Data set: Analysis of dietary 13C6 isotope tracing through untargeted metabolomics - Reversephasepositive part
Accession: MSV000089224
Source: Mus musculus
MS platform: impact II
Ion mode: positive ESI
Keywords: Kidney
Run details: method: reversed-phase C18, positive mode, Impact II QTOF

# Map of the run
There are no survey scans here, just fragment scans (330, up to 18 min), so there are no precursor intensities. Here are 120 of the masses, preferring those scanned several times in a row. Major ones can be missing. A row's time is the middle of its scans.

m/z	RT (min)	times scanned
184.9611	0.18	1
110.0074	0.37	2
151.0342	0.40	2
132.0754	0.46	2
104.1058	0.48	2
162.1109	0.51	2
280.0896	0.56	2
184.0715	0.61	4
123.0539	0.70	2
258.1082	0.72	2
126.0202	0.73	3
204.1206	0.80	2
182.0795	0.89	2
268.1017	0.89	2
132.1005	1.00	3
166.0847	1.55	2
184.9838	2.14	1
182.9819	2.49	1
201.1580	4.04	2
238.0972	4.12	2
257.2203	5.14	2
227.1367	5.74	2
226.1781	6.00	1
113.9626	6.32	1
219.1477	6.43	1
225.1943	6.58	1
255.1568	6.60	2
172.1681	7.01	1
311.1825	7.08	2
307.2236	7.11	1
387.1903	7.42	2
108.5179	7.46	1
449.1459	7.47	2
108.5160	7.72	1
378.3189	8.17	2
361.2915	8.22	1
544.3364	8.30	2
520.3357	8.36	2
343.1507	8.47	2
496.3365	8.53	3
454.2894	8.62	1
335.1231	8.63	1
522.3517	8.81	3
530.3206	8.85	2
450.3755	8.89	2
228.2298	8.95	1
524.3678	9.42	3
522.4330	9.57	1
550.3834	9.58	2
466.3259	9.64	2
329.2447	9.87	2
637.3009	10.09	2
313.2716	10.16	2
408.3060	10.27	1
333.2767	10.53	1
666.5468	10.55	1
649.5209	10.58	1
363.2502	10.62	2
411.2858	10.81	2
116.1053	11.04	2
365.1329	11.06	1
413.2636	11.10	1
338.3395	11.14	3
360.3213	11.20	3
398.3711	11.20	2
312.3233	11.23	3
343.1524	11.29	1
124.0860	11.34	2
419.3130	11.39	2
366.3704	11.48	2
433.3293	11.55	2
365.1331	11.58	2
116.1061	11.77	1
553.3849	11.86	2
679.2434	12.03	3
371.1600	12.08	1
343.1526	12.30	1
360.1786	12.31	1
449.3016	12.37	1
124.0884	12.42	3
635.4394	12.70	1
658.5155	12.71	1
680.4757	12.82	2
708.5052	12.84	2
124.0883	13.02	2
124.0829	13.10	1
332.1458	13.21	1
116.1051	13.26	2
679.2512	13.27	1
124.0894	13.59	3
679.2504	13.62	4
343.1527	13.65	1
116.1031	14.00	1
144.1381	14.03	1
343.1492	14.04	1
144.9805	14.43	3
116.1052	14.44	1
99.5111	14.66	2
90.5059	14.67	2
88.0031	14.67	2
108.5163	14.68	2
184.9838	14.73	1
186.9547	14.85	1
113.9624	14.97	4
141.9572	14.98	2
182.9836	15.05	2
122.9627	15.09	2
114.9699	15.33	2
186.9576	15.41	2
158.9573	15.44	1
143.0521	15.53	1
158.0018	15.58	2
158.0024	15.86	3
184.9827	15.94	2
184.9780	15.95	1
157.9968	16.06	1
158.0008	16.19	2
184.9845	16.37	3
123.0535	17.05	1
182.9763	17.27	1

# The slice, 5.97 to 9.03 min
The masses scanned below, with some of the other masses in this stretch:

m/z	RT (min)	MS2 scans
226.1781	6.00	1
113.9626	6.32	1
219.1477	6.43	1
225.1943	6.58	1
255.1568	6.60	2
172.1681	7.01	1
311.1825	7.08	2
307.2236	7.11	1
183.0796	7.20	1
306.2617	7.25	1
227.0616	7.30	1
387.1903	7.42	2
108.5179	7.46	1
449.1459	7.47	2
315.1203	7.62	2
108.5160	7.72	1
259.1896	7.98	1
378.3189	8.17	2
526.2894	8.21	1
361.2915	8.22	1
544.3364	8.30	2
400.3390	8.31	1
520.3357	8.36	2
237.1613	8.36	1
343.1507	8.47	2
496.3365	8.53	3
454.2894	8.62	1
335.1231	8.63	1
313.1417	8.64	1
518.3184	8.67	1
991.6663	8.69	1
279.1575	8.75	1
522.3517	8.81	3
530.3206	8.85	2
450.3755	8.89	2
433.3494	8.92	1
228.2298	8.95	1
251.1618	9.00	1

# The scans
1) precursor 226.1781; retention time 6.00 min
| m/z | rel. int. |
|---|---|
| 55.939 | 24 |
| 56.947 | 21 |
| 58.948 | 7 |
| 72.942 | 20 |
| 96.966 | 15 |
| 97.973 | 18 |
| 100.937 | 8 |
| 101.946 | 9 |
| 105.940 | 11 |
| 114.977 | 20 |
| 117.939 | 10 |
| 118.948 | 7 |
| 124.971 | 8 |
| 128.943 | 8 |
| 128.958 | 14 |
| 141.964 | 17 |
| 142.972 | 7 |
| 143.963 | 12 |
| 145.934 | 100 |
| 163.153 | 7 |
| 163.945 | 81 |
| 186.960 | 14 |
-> Reads as inorganic or metal-containing ion. This scan alone may not settle the call. Confidence 0.78.

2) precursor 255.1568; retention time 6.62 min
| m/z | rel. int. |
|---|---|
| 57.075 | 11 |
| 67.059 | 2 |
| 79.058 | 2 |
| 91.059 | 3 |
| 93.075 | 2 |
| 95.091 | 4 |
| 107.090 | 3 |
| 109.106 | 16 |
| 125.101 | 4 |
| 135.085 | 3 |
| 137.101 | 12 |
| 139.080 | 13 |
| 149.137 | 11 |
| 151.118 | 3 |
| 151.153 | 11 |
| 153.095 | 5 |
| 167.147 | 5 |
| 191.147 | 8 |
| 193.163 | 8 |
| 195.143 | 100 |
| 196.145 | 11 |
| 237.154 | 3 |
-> Composition C14H23O4+; not identified further. This scan alone may not settle the call. Some main peaks are unassigned, so the spectrum may be mixed.

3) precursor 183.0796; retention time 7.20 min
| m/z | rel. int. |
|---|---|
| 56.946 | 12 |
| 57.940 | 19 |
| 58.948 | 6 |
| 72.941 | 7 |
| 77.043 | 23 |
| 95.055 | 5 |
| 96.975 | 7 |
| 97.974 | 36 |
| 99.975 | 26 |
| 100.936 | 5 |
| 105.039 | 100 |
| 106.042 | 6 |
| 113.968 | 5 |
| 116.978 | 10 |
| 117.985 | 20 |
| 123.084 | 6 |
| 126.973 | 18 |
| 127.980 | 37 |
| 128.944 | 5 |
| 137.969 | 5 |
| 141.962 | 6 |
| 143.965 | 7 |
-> Best ion formula, uncertain: C13H11O+. This scan alone may not settle the call. Some main peaks are unassigned, so the spectrum may be mixed.

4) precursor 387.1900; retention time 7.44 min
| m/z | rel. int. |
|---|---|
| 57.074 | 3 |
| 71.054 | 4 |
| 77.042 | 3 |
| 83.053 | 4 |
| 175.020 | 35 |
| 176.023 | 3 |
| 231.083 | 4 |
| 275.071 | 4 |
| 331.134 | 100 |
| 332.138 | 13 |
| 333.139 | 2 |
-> Best ion formula, uncertain: C21H27N2O5+. This scan alone may not settle the call. Some main peaks are unassigned, so the spectrum may be mixed.

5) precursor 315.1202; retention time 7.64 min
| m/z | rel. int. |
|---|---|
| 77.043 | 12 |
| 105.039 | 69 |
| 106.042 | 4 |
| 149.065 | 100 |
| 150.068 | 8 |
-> Composition C18H19O5+; not identified further. This scan alone may not settle the call. Some main peaks are unassigned, so the spectrum may be mixed.

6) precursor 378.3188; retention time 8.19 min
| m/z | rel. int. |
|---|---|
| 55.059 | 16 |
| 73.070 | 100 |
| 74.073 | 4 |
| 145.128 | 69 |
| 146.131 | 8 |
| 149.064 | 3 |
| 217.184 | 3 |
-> Composition C20H44NO5+; not identified further. This scan alone may not settle the call. Some main peaks are unassigned, so the spectrum may be mixed.

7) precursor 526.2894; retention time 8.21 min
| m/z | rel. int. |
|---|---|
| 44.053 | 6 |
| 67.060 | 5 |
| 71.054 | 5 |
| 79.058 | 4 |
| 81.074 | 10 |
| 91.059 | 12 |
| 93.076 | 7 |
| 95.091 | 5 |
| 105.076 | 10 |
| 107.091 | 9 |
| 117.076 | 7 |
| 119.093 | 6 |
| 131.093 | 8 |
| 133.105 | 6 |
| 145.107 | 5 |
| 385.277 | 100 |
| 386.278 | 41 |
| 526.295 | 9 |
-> Composition C27H45NO7P+; not identified further. This scan alone may not settle the call.

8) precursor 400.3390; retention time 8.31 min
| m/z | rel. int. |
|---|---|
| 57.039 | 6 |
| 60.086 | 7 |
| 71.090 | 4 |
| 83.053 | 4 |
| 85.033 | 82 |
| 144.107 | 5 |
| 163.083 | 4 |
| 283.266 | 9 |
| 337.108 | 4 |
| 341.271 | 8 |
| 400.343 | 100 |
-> Composition C23H46NO4+; not identified further.

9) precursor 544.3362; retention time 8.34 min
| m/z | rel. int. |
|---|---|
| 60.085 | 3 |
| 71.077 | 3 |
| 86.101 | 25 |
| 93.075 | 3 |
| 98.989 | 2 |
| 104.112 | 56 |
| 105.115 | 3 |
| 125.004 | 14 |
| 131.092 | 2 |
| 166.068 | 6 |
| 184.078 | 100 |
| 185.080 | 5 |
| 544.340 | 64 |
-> Composition C28H51NO7P+; not identified further. This scan alone may not settle the call. Some main peaks are unassigned, so the spectrum may be mixed.

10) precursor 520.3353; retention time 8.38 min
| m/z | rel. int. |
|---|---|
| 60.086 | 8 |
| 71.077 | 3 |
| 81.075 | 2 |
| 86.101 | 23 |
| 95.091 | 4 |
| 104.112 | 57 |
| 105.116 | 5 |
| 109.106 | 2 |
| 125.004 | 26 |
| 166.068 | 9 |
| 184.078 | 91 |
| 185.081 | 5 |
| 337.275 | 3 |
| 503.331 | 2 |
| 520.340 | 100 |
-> Composition C26H51NO7P+; not identified further. This scan alone may not settle the call. Some main peaks are unassigned, so the spectrum may be mixed.

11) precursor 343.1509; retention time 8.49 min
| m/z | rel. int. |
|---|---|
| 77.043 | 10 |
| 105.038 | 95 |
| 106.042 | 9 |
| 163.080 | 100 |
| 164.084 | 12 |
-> Composition C20H23O5+; not identified further. This scan alone may not settle the call. Some main peaks are unassigned, so the spectrum may be mixed.

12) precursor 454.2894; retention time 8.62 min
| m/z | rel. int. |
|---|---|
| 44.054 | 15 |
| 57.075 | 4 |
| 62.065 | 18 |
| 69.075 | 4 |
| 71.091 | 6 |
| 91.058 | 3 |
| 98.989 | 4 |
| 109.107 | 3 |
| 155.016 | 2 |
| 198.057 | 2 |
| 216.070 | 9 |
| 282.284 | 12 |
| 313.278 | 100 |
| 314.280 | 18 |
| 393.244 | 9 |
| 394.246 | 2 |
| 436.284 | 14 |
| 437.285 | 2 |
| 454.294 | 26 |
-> Composition C21H45NO7P+; not identified further. This scan alone may not settle the call. Some main peaks are unassigned, so the spectrum may be mixed.

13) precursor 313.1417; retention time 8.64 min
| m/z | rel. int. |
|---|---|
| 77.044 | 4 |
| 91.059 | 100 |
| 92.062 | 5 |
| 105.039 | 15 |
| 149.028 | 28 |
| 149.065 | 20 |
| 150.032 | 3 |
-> Ion C19H21O4+, likely [M+H]+ of C19H20O4; structure open. Some main peaks are unassigned, so the spectrum may be mixed.

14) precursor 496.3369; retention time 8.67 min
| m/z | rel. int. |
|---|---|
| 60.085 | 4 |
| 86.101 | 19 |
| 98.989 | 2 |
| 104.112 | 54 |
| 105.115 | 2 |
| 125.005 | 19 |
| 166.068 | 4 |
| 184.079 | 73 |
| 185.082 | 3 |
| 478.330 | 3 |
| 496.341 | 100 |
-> Composition C24H51NO7P+; not identified further. This scan alone may not settle the call. Some main peaks are unassigned, so the spectrum may be mixed.

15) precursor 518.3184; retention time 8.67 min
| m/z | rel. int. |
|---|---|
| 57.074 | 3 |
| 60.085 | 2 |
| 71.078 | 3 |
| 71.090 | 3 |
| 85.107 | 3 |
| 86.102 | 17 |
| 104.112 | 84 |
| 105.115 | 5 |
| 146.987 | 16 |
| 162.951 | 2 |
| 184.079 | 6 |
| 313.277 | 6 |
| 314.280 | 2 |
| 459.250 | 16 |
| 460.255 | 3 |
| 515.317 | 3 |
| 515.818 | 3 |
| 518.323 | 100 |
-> Composition C24H50NNaO7P+; not identified further. This scan alone may not settle the call.

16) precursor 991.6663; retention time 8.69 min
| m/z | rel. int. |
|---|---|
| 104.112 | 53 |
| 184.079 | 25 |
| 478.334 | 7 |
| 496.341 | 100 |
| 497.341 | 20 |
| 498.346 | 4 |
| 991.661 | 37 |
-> Composition C48H101N2O14P2+; not identified further. Confidence 0.97. Likely class: Glycerophospholipids.

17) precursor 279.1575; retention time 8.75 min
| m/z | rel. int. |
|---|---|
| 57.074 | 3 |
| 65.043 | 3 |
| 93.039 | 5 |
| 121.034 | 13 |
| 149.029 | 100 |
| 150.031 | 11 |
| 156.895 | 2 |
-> Best ion formula, uncertain: C16H23O4+. This scan alone may not settle the call. Some main peaks are unassigned, so the spectrum may be mixed.

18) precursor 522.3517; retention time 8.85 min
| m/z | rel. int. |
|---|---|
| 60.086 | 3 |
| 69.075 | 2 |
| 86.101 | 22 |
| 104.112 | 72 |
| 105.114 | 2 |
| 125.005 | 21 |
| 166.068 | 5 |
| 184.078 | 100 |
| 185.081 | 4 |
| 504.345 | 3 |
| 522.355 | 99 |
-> Composition C26H53NO7P+; not identified further. Some main peaks are unassigned, so the spectrum may be mixed.

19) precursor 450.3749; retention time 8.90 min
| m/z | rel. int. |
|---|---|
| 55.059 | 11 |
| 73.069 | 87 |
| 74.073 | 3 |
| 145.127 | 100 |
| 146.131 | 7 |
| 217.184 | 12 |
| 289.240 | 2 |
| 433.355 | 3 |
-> Best ion formula, uncertain: C24H52NO6+. This scan alone may not settle the call. Some main peaks are unassigned, so the spectrum may be mixed.

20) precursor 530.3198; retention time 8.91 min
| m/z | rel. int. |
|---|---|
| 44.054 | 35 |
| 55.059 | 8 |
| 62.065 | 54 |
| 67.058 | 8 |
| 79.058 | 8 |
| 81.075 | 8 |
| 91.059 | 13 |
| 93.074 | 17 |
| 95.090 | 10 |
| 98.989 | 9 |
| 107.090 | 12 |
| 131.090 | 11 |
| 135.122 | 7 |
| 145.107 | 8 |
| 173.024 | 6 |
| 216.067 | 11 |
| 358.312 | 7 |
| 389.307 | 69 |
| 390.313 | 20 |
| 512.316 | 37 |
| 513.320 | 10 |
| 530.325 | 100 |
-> [M+H]+ of LPE 22:4, C27H48NO7P (rule-based lipid annotation). The chain is known only by its carbons and double bonds.
Fragment ions:
390.313 C21H45NO3P+ (loss of C6H4O4)
530.325 C27H49NO7P+ (precursor)

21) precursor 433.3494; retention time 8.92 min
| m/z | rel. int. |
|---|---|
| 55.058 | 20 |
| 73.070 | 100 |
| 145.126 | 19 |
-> Best ion formula, uncertain: C24H49O6+. Another ion of the same compound would help confirm this. Some main peaks are unassigned, so the spectrum may be mixed.

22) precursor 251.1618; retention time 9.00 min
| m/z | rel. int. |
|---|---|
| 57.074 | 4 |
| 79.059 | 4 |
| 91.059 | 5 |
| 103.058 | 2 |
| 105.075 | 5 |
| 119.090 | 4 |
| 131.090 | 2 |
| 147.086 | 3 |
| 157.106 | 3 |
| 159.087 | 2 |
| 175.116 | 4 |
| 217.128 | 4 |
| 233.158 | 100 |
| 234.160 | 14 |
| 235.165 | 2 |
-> Best ion formula, uncertain: C15H23O3+. This scan alone may not settle the call. Some main peaks are unassigned, so the spectrum may be mixed.

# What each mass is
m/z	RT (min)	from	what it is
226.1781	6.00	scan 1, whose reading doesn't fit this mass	unassigned
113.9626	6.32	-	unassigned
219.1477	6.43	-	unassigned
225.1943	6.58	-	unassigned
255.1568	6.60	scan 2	probably C14H23O4+ (the spectrum may be mixed)
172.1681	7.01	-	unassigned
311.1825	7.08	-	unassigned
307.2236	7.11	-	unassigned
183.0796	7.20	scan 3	tentatively C13H11O+ (the spectrum may be mixed)
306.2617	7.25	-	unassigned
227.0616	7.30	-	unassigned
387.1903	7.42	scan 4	tentatively C21H27N2O5+ (the spectrum may be mixed)
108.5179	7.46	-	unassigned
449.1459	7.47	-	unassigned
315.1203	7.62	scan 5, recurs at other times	probably C18H19O5+ (the spectrum may be mixed) (perhaps background, or a peak's tail)
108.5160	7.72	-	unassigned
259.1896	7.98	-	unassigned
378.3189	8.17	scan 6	probably C20H44NO5+ (the spectrum may be mixed)
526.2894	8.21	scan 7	probably C27H45NO7P+
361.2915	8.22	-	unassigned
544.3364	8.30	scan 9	probably C28H51NO7P+ (the spectrum may be mixed)
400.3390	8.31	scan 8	probably C23H46NO4+
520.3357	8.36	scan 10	probably C26H51NO7P+ (the spectrum may be mixed)
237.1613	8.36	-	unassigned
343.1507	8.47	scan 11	probably C20H23O5+ (the spectrum may be mixed)
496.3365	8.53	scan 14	probably C24H51NO7P+ (the spectrum may be mixed)
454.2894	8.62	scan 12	probably C21H45NO7P+ (the spectrum may be mixed)
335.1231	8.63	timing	probably [M+Na]+ of the molecule that gives 313.1417 (C19H20O4)
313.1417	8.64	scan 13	probably C19H20O4 [M+H]+ (the spectrum may be mixed)
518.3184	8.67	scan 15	probably C24H50NNaO7P+
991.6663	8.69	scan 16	C48H101N2O14P2+
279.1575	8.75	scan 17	tentatively C16H23O4+ (the spectrum may be mixed)
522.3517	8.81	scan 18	probably C26H53NO7P+ (the spectrum may be mixed)
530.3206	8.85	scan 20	LPE 22:4, C27H48NO7P [M+H]+
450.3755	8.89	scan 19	tentatively C24H52NO6+ (the spectrum may be mixed)
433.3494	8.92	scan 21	tentatively C24H49O6+ (the spectrum may be mixed)
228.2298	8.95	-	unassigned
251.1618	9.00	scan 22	tentatively C15H23O3+ (the spectrum may be mixed)

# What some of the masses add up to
- At 8.64 min, 2 masses probably come from one molecule, C19H20O4: 313.1417 [M+H]+ and 335.1231 [M+Na]+.